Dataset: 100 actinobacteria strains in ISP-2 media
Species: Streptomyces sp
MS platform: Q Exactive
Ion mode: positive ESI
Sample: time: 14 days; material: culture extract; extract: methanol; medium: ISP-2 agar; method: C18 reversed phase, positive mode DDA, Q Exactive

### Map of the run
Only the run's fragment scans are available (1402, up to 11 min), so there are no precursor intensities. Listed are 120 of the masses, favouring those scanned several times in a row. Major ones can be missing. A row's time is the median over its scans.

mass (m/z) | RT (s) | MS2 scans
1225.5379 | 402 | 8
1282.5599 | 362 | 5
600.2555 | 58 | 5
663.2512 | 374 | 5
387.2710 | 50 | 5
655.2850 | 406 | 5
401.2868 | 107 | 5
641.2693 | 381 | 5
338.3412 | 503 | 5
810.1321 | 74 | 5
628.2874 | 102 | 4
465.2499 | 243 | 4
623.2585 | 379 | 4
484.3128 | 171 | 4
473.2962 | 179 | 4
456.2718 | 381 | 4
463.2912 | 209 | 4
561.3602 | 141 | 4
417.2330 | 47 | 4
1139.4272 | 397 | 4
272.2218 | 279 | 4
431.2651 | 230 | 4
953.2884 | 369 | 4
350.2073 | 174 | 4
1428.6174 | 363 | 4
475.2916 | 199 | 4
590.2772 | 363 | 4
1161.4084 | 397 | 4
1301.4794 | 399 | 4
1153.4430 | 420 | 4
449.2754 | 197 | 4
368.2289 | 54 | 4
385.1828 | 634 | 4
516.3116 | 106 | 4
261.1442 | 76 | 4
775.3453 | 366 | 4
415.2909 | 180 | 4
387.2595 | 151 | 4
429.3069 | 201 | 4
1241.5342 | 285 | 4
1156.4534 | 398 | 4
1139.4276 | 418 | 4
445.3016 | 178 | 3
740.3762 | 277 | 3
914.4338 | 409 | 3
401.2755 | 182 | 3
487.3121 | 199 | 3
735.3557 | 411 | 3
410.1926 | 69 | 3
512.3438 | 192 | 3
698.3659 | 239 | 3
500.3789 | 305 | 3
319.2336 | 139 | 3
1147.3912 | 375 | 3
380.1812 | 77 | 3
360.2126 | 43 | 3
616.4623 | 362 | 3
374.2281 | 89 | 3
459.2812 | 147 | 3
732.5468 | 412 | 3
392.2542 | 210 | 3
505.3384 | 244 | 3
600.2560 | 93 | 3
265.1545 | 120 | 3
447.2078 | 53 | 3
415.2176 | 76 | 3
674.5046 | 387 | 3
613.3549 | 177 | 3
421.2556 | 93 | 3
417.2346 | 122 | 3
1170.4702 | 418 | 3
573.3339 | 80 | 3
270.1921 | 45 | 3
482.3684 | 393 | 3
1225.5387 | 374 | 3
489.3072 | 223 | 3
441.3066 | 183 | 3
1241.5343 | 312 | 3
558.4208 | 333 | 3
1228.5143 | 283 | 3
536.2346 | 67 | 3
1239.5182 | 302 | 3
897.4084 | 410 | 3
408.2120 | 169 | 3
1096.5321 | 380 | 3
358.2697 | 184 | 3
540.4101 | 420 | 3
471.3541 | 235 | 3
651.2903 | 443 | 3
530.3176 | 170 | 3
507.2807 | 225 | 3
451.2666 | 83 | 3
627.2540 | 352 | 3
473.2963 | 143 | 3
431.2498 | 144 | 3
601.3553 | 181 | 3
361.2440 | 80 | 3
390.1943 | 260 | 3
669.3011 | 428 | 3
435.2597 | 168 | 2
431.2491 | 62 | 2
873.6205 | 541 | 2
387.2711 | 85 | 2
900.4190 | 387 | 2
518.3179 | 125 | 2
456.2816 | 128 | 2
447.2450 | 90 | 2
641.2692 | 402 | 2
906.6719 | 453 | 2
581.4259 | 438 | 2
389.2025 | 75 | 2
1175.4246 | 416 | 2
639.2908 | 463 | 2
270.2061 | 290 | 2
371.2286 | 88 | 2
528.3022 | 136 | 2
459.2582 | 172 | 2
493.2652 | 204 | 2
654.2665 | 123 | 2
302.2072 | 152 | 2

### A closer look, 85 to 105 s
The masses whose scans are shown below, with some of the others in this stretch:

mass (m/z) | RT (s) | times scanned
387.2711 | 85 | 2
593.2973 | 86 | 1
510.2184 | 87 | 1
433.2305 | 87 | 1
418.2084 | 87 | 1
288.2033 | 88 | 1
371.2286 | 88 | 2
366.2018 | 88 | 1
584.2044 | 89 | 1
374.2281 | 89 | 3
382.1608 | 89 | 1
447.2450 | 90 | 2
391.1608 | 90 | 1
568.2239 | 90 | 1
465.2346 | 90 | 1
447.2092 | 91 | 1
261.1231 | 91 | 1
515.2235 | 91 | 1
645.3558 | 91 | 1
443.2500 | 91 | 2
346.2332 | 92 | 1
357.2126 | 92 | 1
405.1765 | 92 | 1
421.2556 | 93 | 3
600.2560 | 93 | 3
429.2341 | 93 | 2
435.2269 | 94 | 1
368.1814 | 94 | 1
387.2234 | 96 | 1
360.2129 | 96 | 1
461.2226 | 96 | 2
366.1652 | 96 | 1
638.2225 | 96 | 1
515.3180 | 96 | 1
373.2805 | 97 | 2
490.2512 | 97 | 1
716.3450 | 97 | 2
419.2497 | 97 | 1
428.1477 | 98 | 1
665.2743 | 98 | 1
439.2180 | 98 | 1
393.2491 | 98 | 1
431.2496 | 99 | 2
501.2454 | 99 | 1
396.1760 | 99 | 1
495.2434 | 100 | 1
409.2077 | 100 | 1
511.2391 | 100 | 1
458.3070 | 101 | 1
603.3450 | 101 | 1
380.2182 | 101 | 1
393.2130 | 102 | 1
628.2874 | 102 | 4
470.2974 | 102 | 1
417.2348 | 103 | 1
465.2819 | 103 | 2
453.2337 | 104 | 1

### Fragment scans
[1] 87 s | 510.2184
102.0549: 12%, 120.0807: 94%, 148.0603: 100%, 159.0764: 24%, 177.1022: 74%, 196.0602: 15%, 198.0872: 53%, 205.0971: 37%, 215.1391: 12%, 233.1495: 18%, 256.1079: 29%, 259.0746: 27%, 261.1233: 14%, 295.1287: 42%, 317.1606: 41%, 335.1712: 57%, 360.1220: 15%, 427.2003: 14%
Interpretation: Ion formula probably C22H32N5O9+.
Peaks:
- 102.0549: C4H8NO2+
- 120.0807: C8H10N+
- 148.0603: C5H10NO4+
- 159.0764: C6H11N2O3+
- 177.1022: C10H13N2O+
- 196.0602: C9H10NO4+
- 198.0872: C8H12N3O3+
- 205.0971: C11H13N2O2+
- 215.1391: C10H19N2O3+
- 233.1495: C10H21N2O4+
- 256.1079: C14H14N3O2+
- 259.0746: C18H11O2+
- 261.1233: C14H17N2O3+
- 295.1287: C14H19N2O5+

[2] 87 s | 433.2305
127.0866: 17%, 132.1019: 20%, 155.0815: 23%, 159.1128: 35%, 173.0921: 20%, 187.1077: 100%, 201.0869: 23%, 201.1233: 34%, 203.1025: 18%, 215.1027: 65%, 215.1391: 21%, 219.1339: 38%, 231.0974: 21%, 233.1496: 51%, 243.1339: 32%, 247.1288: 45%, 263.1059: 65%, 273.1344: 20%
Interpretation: Likely formula C18H32N4O8 ([M+H]+, ion C18H33N4O8+).
Peaks:
- 127.0866: C6H11N2O+
- 132.1019: C6H14NO2+
- 155.0815: C7H11N2O2+
- 159.1128: C7H15N2O2+
- 173.0921: C7H13N2O3+
- 187.1077: C8H15N2O3+
- 201.0869: C8H13N2O4+
- 201.1233: C9H17N2O3+
- 203.1025: C8H15N2O4+
- 215.1027: C9H15N2O4+
- 215.1391: C10H19N2O3+
- 219.1339: C9H19N2O4+
- 231.0974: C9H15N2O5+
- 233.1496: C10H21N2O4+
- 243.1339: C11H19N2O4+
- 247.1288: C10H19N2O5+
- 273.1344: C13H21O6+

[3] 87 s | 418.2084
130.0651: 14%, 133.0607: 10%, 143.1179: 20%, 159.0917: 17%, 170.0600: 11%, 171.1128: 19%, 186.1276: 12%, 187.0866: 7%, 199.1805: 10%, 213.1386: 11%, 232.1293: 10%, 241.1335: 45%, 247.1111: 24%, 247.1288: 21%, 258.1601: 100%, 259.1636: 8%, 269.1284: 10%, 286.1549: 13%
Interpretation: Tentatively CC(C)C(NC(=O)C(N)Cc1c[nH]c2ccccc12)C(=O)NC(CC(N)=O)C(=O)O or a related isomer (C20H27N5O5, [M+H]+).
Peaks:
- 130.0651: C9H8N+
- 133.0607: C4H9N2O3+
- 143.1179: C7H15N2O+
- 159.0917: C10H11N2+
- 170.0600: C11H8NO+
- 171.1128: C8H15N2O2+
- 186.1276: C13H16N+
- 187.0866: C11H11N2O+
- 199.1805: C11H23N2O+
- 213.1386: C14H17N2+
- 232.1293: C9H18N3O4+
- 241.1335: C15H17N2O+
- 247.1288: C10H19N2O5+
- 258.1601: C15H20N3O+
- 269.1284: C16H17N2O2+
- 286.1549: C16H20N3O2+

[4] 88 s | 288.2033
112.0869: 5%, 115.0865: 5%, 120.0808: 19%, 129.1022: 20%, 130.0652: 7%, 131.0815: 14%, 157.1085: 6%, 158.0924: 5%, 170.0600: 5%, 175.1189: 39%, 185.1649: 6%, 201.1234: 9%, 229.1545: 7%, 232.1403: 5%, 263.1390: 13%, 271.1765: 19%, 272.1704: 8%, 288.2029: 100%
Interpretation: Ion formula probably C12H26N5O3+. Possibly formed in the source.
Peaks:
- 112.0869: C5H10N3+
- 115.0865: C5H11N2O+
- 120.0808: C8H10N+
- 129.1022: C6H13N2O+
- 130.0652: C9H8N+
- 131.0815: C5H11N2O2+
- 157.1085: C6H13N4O+
- 158.0924: C6H12N3O2+
- 175.1189: C6H15N4O2+
- 185.1649: C10H21N2O+
- 201.1234: C9H17N2O3+
- 229.1545: C11H21N2O3+
- 232.1403: C8H18N5O3+
- 271.1765: C12H23N4O3+
- 272.1704: C11H22N5O3+
- 288.2029: precursor

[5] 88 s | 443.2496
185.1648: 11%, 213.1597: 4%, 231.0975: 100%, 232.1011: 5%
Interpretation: Likely formula C20H34N4O7 ([M+H]+, ion C20H35N4O7+).
Peaks:
- 185.1648: C10H21N2O+
- 231.0975: C9H15N2O5+

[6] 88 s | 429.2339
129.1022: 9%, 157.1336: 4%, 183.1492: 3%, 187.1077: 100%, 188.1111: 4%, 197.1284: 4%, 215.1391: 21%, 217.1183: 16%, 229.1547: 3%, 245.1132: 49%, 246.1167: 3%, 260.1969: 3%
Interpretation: Likely formula C19H32N4O7 ([M+H]+, ion C19H33N4O7+).
Peaks:
- 129.1022: C6H13N2O+
- 157.1336: C8H17N2O+
- 187.1077: C8H15N2O3+
- 215.1391: C10H19N2O3+
- 217.1183: C9H17N2O4+
- 245.1132: C10H17N2O5+

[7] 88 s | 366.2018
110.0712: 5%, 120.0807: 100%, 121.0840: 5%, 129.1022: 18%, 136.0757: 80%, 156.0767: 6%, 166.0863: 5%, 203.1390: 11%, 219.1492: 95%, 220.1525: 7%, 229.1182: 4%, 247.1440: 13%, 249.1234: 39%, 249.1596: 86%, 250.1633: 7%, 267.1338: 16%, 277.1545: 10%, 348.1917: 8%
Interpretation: Likely formula C18H27N3O5 ([M+H]+, ion C18H28N3O5+). Likely class: Polypeptides.
Peaks:
- 110.0712: C5H8N3+
- 120.0807: C8H10N+
- 129.1022: C6H13N2O+
- 136.0757: C8H10NO+
- 156.0767: C6H10N3O2+
- 166.0863: C9H12NO2+
- 203.1390: C9H19N2O3+
- 219.1492: C13H19N2O+
- 229.1182: C10H17N2O4+
- 247.1440: C14H19N2O2+
- 249.1234: C13H17N2O3+
- 249.1596: C14H21N2O2+
- 267.1338: C13H19N2O4+
- 277.1545: C15H21N2O3+
- 348.1917: C18H26N3O4+

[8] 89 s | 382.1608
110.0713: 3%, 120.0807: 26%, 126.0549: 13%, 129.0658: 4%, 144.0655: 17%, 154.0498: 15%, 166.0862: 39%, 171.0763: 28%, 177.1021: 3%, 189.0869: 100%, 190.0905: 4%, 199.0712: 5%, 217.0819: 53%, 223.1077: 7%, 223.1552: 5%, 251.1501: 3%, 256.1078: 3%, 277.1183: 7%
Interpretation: Likely Ser-Glu-Phe, NC(CO)C(=O)NC(CCC(=O)O)C(=O)NC(Cc1ccccc1)C(=O)O or a close isomer (C17H23N3O7, [M+H]+).
Peaks:
- 120.0807: C8H10N+
- 126.0549: C6H8NO2+
- 144.0655: C6H10NO3+
- 154.0498: C7H8NO3+
- 166.0862: C9H12NO2+
- 171.0763: C7H11N2O3+
- 189.0869: C7H13N2O4+
- 199.0712: C8H11N2O4+
- 217.0819: C8H13N2O5+
- 223.1077: C11H15N2O3+
- 277.1183: C14H17N2O4+

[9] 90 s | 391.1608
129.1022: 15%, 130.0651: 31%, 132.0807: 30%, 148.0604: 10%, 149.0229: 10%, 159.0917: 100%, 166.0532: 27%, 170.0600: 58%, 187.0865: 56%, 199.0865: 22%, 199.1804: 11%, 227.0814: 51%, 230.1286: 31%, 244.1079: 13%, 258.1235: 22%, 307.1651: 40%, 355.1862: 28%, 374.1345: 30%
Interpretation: Likely formula C18H22N4O6 ([M+H]+, ion C18H23N4O6+).
Peaks:
- 129.1022: C6H13N2O+
- 130.0651: C9H8N+
- 132.0807: C9H10N+
- 148.0604: C5H10NO4+
- 149.0229: C8H5O3+
- 159.0917: C10H11N2+
- 166.0532: C11H6N2+•
- 170.0600: C11H8NO+
- 187.0865: C11H11N2O+
- 199.0865: C12H11N2O+
- 227.0814: C13H11N2O2+
- 230.1286: C13H16N3O+
- 244.1079: C13H14N3O2+
- 258.1235: C14H16N3O2+
- 307.1651: C16H23N2O4+
- 374.1345: C18H20N3O6+
Chance of each structure for C18H22N4O6 [M+H]+:
- 0.19 NC(Cc1c[nH]c2ccccc12)C(=O)NCC(=O)NC(CCC(=O)O)C(=O)O
- 0.05 NCC(=O)NC(Cc1c[nH]c2ccccc12)C(=O)NC(CCC(=O)O)C(=O)O
- 0.76 something else

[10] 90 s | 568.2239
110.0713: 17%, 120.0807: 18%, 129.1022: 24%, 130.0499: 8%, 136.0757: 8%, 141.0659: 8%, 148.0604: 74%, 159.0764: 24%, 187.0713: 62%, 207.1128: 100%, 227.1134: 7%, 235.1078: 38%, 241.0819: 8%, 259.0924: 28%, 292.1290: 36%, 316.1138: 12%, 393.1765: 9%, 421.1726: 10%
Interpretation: Ion formula probably C24H34N5O11+.
Peaks:
- 110.0713: C5H8N3+
- 120.0807: C8H10N+
- 129.1022: C6H13N2O+
- 130.0499: C5H8NO3+
- 136.0757: C8H10NO+
- 141.0659: C6H9N2O2+
- 148.0604: C5H10NO4+
- 159.0764: C6H11N2O3+
- 187.0713: C7H11N2O4+
- 207.1128: C11H15N2O2+
- 235.1078: C12H15N2O3+
- 241.0819: C10H13N2O5+
- 259.0924: C10H15N2O6+
- 292.1290: C14H18N3O4+
- 316.1138: C12H18N3O7+
Chance of each structure for C24H33N5O11 [M+H]+:
- 0.05 CC(N)C(=O)NC(Cc1ccc(O)cc1)C(=O)NCC(=O)NC(CCC(=O)O)C(=O)NC(CCC(=O)O)C(=O)O (in silico)
- 0.05 CC(NC(=O)C(N)Cc1ccc(O)cc1)C(=O)NCC(=O)NC(CCC(=O)O)C(=O)NC(CCC(=O)O)C(=O)O (in silico)
- 0.90 something else

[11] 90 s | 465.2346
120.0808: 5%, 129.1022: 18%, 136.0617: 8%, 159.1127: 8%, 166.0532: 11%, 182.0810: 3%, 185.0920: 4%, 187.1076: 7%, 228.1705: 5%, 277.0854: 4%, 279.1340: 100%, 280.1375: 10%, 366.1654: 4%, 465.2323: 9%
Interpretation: Ion formula probably C22H33N4O7+.
Peaks:
- 120.0808: C8H10N+
- 129.1022: C6H13N2O+
- 159.1127: C7H15N2O2+
- 166.0532: C11H6N2+•
- 185.0920: C8H13N2O3+
- 187.1076: C8H15N2O3+
- 228.1705: C11H22N3O2+
- 279.1340: C14H19N2O4+
- 465.2323: precursor

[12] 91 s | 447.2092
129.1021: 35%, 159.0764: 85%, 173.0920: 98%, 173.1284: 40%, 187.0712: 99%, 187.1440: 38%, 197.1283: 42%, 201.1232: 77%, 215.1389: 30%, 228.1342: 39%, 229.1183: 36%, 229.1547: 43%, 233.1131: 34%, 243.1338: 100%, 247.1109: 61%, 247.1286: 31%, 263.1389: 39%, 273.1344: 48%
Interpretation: Small ions: 173.0920 C7H13N2O3+, 159.0764 C6H11N2O3+.

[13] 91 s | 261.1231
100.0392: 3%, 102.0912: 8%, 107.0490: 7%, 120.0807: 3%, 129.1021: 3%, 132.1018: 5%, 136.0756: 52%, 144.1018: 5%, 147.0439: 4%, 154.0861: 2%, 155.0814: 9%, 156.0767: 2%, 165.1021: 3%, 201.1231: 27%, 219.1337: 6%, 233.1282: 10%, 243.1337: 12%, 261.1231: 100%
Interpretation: Ion formula C14H17N2O3+; adduct and structure open.
Peaks:
- 100.0392: C4H6NO2+
- 102.0912: C5H12NO+
- 107.0490: C7H7O+
- 120.0807: C8H10N+
- 129.1021: C6H13N2O+
- 136.0756: C8H10NO+
- 147.0439: C9H7O2+
- 154.0861: C8H12NO2+
- 155.0814: C7H11N2O2+
- 165.1021: C9H13N2O+
- 233.1282: C13H17N2O2+
- 261.1231: precursor

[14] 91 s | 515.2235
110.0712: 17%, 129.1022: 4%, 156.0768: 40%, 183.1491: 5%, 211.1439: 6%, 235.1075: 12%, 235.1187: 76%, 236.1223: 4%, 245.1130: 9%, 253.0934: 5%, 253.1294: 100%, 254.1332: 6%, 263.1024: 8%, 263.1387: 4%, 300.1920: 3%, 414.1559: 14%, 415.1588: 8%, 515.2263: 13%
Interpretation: Likely formula C24H30N6O7 ([M+H]+, ion C24H31N6O7+).
Peaks:
- 110.0712: C5H8N3+
- 156.0768: C6H10N3O2+
- 183.1491: C10H19N2O+
- 211.1439: C11H19N2O2+
- 235.1075: C12H15N2O3+
- 245.1130: C10H17N2O5+
- 253.0934: C10H13N4O4+
- 263.1024: C13H15N2O4+
- 263.1387: C14H19N2O3+
- 515.2263: precursor
Chance of each structure for C24H30N6O7 [M+H]+:
- 0.35 NC(CC(=O)O)C(=O)NC(Cc1ccccc1)C(=O)N1CCCC1C(=O)NC(Cc1cnc[nH]1)C(=O)O
- 0.05 NC(Cc1ccccc1)C(=O)NC(CC(=O)O)C(=O)N1CCCC1C(=O)NC(Cc1cnc[nH]1)C(=O)O (in silico)
- 0.03 NC(CC(=O)O)C(=O)NC(Cc1ccccc1)C(=O)NC(Cc1cnc[nH]1)C(=O)N1CCCC1C(=O)O (in silico)
- 0.57 something else

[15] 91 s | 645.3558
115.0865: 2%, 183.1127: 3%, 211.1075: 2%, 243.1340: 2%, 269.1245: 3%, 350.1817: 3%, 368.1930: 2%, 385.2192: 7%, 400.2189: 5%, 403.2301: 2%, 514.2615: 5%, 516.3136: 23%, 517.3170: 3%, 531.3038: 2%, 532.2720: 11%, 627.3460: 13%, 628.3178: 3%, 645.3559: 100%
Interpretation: Likely formula C27H48N8O10 ([M+H]+, ion C27H49N8O10+).
Peaks:
- 115.0865: C5H11N2O+
- 183.1127: C9H15N2O2+
- 211.1075: C10H15N2O3+
- 514.2615: C21H36N7O8+
- 516.3136: C22H42N7O7+
- 532.2720: C21H38N7O9+
- 627.3460: C27H47N8O9+
- 645.3559: precursor

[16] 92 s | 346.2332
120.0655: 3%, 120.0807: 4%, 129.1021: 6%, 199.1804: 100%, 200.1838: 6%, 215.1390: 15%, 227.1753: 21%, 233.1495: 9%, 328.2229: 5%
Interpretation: Likely formula C16H31N3O5 ([M+H]+, ion C16H32N3O5+).
Peaks:
- 120.0807: C8H10N+
- 129.1021: C6H13N2O+
- 199.1804: C11H23N2O+
- 215.1390: C10H19N2O3+
- 227.1753: C12H23N2O2+
- 233.1495: C10H21N2O4+
- 328.2229: C16H30N3O4+

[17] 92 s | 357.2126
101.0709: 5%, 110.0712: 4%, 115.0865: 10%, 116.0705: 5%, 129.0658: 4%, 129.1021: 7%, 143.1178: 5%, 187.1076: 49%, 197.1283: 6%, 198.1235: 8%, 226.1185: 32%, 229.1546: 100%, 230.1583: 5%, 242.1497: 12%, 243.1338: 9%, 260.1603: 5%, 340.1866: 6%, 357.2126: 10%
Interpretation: Likely formula C16H28N4O5 ([M+H]+, ion C16H29N4O5+).
Peaks:
- 101.0709: C4H9N2O+
- 115.0865: C5H11N2O+
- 116.0705: C5H10NO2+
- 129.0658: C5H9N2O2+
- 129.1021: C6H13N2O+
- 143.1178: C7H15N2O+
- 187.1076: C8H15N2O3+
- 197.1283: C10H17N2O2+
- 198.1235: C9H16N3O2+
- 226.1185: C10H16N3O3+
- 229.1546: C11H21N2O3+
- 242.1497: C11H20N3O3+
- 243.1338: C11H19N2O4+
- 260.1603: C11H22N3O4+
- 340.1866: C16H26N3O5+
- 357.2126: precursor

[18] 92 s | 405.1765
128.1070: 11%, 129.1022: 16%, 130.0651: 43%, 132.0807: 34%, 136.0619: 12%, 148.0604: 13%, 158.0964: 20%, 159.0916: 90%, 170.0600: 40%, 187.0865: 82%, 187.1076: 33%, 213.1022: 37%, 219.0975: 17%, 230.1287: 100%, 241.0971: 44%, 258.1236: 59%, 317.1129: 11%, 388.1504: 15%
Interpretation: Tentatively CC(N)C(=O)NC(Cc1c[nH]c2ccccc12)C(=O)NC(CCC(=O)O)C(=O)O or a related isomer (C19H24N4O6, [M+H]+).
Peaks:
- 128.1070: C7H14NO+
- 129.1022: C6H13N2O+
- 130.0651: C9H8N+
- 132.0807: C9H10N+
- 148.0604: C5H10NO4+
- 158.0964: C11H12N+
- 159.0916: C10H11N2+
- 170.0600: C11H8NO+
- 187.0865: C11H11N2O+
- 187.1076: C8H15N2O3+
- 213.1022: C13H13N2O+
- 219.0975: C8H15N2O5+
- 230.1287: C13H16N3O+
- 241.0971: C14H13N2O2+
- 258.1236: C14H16N3O2+
- 317.1129: C16H17N2O5+
- 388.1504: C19H22N3O6+

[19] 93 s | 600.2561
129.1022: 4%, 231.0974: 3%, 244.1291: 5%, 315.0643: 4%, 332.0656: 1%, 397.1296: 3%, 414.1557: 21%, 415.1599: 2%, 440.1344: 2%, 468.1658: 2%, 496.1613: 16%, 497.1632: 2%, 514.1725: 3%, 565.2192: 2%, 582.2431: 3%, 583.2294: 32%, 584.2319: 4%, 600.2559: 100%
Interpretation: Mass differences fit NH3 to 583.2294. Formula candidates: C30H38N3O10+ 0.54; C31H39FN3O6S+ 0.11. If C30H38N3O10+: peaks explained: 583.2294 C30H35N2O10+, 582.2431 C30H36N3O9+, 565.2192 C30H33N2O9+, 514.1725 C26H28NO10+, 496.1613 C26H26NO9+, 468.1658 C25H26NO8+, 440.1344 C23H22NO8+, 414.1557 C22H24NO7+, 397.1296 C22H21O7+, 315.0643 C20H11O4+, 244.1291 C10H18N3O4+, 231.0974 C9H15N2O5+, 129.1022 C6H13N2O+.

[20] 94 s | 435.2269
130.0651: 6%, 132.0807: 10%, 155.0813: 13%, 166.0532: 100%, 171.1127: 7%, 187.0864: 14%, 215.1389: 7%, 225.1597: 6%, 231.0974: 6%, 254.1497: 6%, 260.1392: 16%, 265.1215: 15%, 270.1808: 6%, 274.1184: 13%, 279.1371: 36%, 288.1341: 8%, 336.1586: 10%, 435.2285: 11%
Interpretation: Ion formula probably C18H35N4O6S+.
Peaks:
- 130.0651: C9H8N+
- 132.0807: C9H10N+
- 155.0813: C7H11N2O2+
- 166.0532: C5H12NO3S+
- 171.1127: C8H15N2O2+
- 187.0864: C11H11N2O+
- 215.1389: C10H19N2O3+
- 225.1597: C12H21N2O2+
- 231.0974: C9H15N2O5+
- 254.1497: C12H20N3O3+
- 265.1215: C10H21N2O4S+
- 270.1808: C13H24N3O3+
- 279.1371: C11H23N2O4S+
- 288.1341: C15H18N3O3+
- 336.1586: C13H26N3O5S+
- 435.2285: precursor
Chance of each structure for C18H34N4O6S [M+H]+:
- 0.11 CCC(C)C(NC(=O)C(CCCCN)NC=O)C(=O)NC(CCS(C)=O)C(=O)O (in silico)
- 0.03 CC(=O)NC(CCCCN)C(=O)NC(C(=O)NC(CCS(C)=O)C(=O)O)C(C)C (in silico)
- 0.86 something else

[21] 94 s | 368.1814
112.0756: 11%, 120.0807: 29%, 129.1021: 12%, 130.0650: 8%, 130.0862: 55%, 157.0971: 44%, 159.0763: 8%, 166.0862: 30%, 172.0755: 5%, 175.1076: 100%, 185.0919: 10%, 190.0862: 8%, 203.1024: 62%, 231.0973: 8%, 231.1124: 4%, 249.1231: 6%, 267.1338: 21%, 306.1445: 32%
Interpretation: Tentatively Thr-Thr-Phe, CC(O)C(N)C(=O)NC(C(=O)NC(Cc1ccccc1)C(=O)O)C(C)O or a related isomer (C17H25N3O6, [M+H]+).
Peaks:
- 112.0756: C6H10NO+
- 120.0807: C8H10N+
- 129.1021: C6H13N2O+
- 130.0650: C9H8N+
- 130.0862: C6H12NO2+
- 157.0971: C7H13N2O2+
- 159.0763: C6H11N2O3+
- 166.0862: C9H12NO2+
- 172.0755: C11H10NO+
- 175.1076: C7H15N2O3+
- 185.0919: C8H13N2O3+
- 190.0862: C11H12NO2+
- 203.1024: C8H15N2O4+
- 231.0973: C9H15N2O5+
- 231.1124: C13H15N2O2+
- 249.1231: C13H17N2O3+
- 267.1338: C13H19N2O4+
- 306.1445: C15H20N3O4+

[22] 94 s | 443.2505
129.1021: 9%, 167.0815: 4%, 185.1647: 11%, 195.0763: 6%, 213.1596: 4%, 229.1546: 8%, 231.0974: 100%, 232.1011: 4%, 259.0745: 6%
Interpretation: Likely formula C20H34N4O7 ([M+H]+, ion C20H35N4O7+).
Peaks:
- 129.1021: C6H13N2O+
- 167.0815: C8H11N2O2+
- 185.1647: C10H21N2O+
- 195.0763: C9H11N2O3+
- 213.1596: C11H21N2O2+
- 229.1546: C11H21N2O3+
- 231.0974: C9H15N2O5+

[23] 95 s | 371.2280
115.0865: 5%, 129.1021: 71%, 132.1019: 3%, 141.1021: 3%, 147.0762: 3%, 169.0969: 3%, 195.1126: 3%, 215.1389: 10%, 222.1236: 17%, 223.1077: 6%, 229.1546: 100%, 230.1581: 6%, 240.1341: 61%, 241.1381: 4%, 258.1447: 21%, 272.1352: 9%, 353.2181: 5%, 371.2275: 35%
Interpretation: Likely formula C17H30N4O5 ([M+H]+, ion C17H31N4O5+).
Peaks:
- 115.0865: C5H11N2O+
- 129.1021: C6H13N2O+
- 215.1389: C10H19N2O3+
- 222.1236: C11H16N3O2+
- 223.1077: C11H15N2O3+
- 229.1546: C11H21N2O3+
- 240.1341: C11H18N3O3+
- 258.1447: C11H20N3O4+
- 353.2181: C17H29N4O4+
- 371.2275: precursor

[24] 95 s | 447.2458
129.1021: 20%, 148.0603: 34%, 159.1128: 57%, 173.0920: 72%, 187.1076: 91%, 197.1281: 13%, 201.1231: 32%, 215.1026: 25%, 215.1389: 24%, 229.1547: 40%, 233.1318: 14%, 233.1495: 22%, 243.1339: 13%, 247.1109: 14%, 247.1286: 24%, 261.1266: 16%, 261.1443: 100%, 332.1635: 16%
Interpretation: Ion formula probably C19H35N4O8+. Another ion of the same compound would help confirm this.
Peaks:
- 129.1021: C6H13N2O+
- 148.0603: C5H10NO4+
- 159.1128: C7H15N2O2+
- 173.0920: C7H13N2O3+
- 187.1076: C8H15N2O3+
- 197.1281: C10H17N2O2+
- 201.1231: C9H17N2O3+
- 215.1026: C9H15N2O4+
- 215.1389: C10H19N2O3+
- 229.1547: C11H21N2O3+
- 233.1495: C10H21N2O4+
- 243.1339: C11H19N2O4+
- 247.1286: C10H19N2O5+
- 261.1443: C11H21N2O5+

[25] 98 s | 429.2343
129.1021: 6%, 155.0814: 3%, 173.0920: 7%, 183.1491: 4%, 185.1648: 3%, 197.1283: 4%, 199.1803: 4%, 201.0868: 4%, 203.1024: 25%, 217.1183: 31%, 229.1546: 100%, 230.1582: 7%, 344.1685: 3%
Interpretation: Ion formula probably C19H33N4O7+.
Peaks:
- 129.1021: C6H13N2O+
- 173.0920: C7H13N2O3+
- 197.1283: C10H17N2O2+
- 203.1024: C8H15N2O4+
- 217.1183: C9H17N2O4+
- 229.1546: C11H21N2O3+

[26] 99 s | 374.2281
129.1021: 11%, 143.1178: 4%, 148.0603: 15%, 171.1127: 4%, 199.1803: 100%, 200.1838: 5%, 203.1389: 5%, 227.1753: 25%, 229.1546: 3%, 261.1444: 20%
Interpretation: Likely formula C17H31N3O6 ([M+H]+, ion C17H32N3O6+).
Peaks:
- 129.1021: C6H13N2O+
- 148.0603: C5H10NO4+
- 171.1127: C8H15N2O2+
- 199.1803: C11H23N2O+
- 203.1389: C9H19N2O3+
- 227.1753: C12H23N2O2+
- 261.1444: C11H21N2O5+
Chance of each structure for C17H31N3O6 [M+H]+:
- 0.15 Leu-Leu-Glu, CC(C)CC(N)C(=O)NC(CC(C)C)C(=O)NC(CCC(=O)O)C(=O)O
- 0.06 Ile-Ile-Glu, CCC(C)C(N)C(=O)NC(C(=O)NC(CCC(=O)O)C(=O)O)C(C)CC
- 0.04 Ile-Leu-Glu, CCC(C)C(N)C(=O)NC(CC(C)C)C(=O)NC(CCC(=O)O)C(=O)O
- 0.03 Leu-Ile-Glu, CCC(C)C(NC(=O)C(N)CC(C)C)C(=O)NC(CCC(=O)O)C(=O)O
- 0.72 something else

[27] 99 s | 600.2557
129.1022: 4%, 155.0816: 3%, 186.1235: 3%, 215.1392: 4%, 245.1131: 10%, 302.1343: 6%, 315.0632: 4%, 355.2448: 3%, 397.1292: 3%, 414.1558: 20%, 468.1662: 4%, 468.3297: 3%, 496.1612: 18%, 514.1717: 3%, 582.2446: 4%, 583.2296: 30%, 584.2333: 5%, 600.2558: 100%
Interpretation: Mass differences fit NH3 to 583.2296, H2O to 582.2446. Formula candidates: C30H38N3O10+ 0.60. If C30H38N3O10+: peaks explained: 583.2296 C30H35N2O10+, 582.2446 C30H36N3O9+, 514.1717 C26H28NO10+, 496.1612 C26H26NO9+, 468.1662 C25H26NO8+, 414.1558 C22H24NO7+, 397.1292 C22H21O7+, 302.1343 C12H20N3O6+, 245.1131 C10H17N2O5+, 215.1392 C10H19N2O3+, 186.1235 C8H16N3O2+, 155.0816 C7H11N2O2+, 129.1022 C6H13N2O+.

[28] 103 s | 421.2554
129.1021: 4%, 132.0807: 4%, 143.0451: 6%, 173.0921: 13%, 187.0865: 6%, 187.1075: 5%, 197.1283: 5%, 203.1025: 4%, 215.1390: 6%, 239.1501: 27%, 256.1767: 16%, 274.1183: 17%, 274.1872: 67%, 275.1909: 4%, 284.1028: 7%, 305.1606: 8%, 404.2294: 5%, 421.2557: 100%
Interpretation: Likely formula C20H32N6O4 ([M+H]+, ion C20H33N6O4+). A better scan would help confirm this.
Peaks:
- 129.1021: C6H13N2O+
- 132.0807: C9H10N+
- 143.0451: C5H7N2O3+
- 173.0921: C7H13N2O3+
- 187.0865: C11H11N2O+
- 187.1075: C8H15N2O3+
- 197.1283: C10H17N2O2+
- 203.1025: C8H15N2O4+
- 215.1390: C10H19N2O3+
- 239.1501: C11H19N4O2+
- 256.1767: C11H22N5O2+
- 274.1183: C14H16N3O3+
- 274.1872: C11H24N5O3+
- 305.1606: C15H21N4O3+
- 404.2294: C20H30N5O4+
- 421.2557: precursor
Chance of each structure for C20H32N6O4 [M+H]+:
- 0.21 Arg-Val-Phe, CC(C)C(NC(=O)C(N)CCCN=C(N)N)C(=O)NC(Cc1ccccc1)C(=O)O
- 0.79 something else

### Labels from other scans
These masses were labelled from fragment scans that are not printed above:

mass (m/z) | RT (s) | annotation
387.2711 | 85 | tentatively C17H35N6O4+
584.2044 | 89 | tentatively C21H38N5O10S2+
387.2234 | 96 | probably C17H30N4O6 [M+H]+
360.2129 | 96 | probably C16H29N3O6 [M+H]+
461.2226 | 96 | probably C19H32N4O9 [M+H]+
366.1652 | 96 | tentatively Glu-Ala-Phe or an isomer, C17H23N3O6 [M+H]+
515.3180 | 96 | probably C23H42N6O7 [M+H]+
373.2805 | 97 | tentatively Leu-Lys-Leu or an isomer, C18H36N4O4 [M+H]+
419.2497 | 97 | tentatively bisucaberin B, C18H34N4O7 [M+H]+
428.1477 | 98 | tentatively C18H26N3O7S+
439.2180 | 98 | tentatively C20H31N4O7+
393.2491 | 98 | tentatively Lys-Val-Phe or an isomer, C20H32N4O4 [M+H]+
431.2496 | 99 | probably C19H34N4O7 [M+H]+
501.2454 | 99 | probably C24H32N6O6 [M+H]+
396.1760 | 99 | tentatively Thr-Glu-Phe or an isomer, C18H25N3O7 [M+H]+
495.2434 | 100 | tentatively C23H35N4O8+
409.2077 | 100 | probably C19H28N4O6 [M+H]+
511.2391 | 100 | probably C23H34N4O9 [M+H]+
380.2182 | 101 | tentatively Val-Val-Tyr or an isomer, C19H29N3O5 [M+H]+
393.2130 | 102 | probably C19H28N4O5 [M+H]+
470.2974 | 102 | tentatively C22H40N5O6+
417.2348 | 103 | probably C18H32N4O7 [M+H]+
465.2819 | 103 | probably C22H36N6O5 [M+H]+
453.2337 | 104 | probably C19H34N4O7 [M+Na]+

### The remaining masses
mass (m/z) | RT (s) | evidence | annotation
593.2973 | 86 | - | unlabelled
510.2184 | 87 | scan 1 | tentatively C22H32N5O9+
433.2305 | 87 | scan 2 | probably C18H32N4O8 [M+H]+
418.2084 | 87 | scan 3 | tentatively CC(C)C(NC(=O)C(N)Cc1c[nH]c2ccccc12)C(=O)NC(CC(N)=O)C(=O)O or an isomer, C20H27N5O5 [M+H]+
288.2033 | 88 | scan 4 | tentatively C12H26N5O3+
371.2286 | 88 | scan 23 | probably C17H30N4O5 [M+H]+
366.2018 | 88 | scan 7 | probably C18H27N3O5 [M+H]+
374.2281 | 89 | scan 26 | probably C17H31N3O6 [M+H]+
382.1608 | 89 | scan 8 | likely Ser-Glu-Phe or an isomer, C17H23N3O7 [M+H]+
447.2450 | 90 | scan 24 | tentatively C19H35N4O8+
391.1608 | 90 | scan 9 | probably C18H22N4O6 [M+H]+
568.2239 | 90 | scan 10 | tentatively C24H34N5O11+
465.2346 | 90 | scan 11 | tentatively C22H33N4O7+
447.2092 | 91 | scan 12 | unlabelled
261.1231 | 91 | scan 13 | C14H17N2O3+
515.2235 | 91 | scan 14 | probably C24H30N6O7 [M+H]+
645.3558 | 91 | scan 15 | probably C27H48N8O10 [M+H]+
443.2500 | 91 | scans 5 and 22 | probably C20H34N4O7 [M+H]+
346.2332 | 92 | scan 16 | probably C16H31N3O5 [M+H]+
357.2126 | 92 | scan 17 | probably C16H28N4O5 [M+H]+
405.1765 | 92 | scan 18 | tentatively CC(N)C(=O)NC(Cc1c[nH]c2ccccc12)C(=O)NC(CCC(=O)O)C(=O)O or an isomer, C19H24N4O6 [M+H]+
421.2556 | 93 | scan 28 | probably C20H32N6O4 [M+H]+
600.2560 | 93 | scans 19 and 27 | unlabelled
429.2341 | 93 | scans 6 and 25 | probably C19H32N4O7 [M+H]+
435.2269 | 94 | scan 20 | tentatively C18H35N4O6S+
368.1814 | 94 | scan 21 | tentatively Thr-Thr-Phe or an isomer, C17H25N3O6 [M+H]+
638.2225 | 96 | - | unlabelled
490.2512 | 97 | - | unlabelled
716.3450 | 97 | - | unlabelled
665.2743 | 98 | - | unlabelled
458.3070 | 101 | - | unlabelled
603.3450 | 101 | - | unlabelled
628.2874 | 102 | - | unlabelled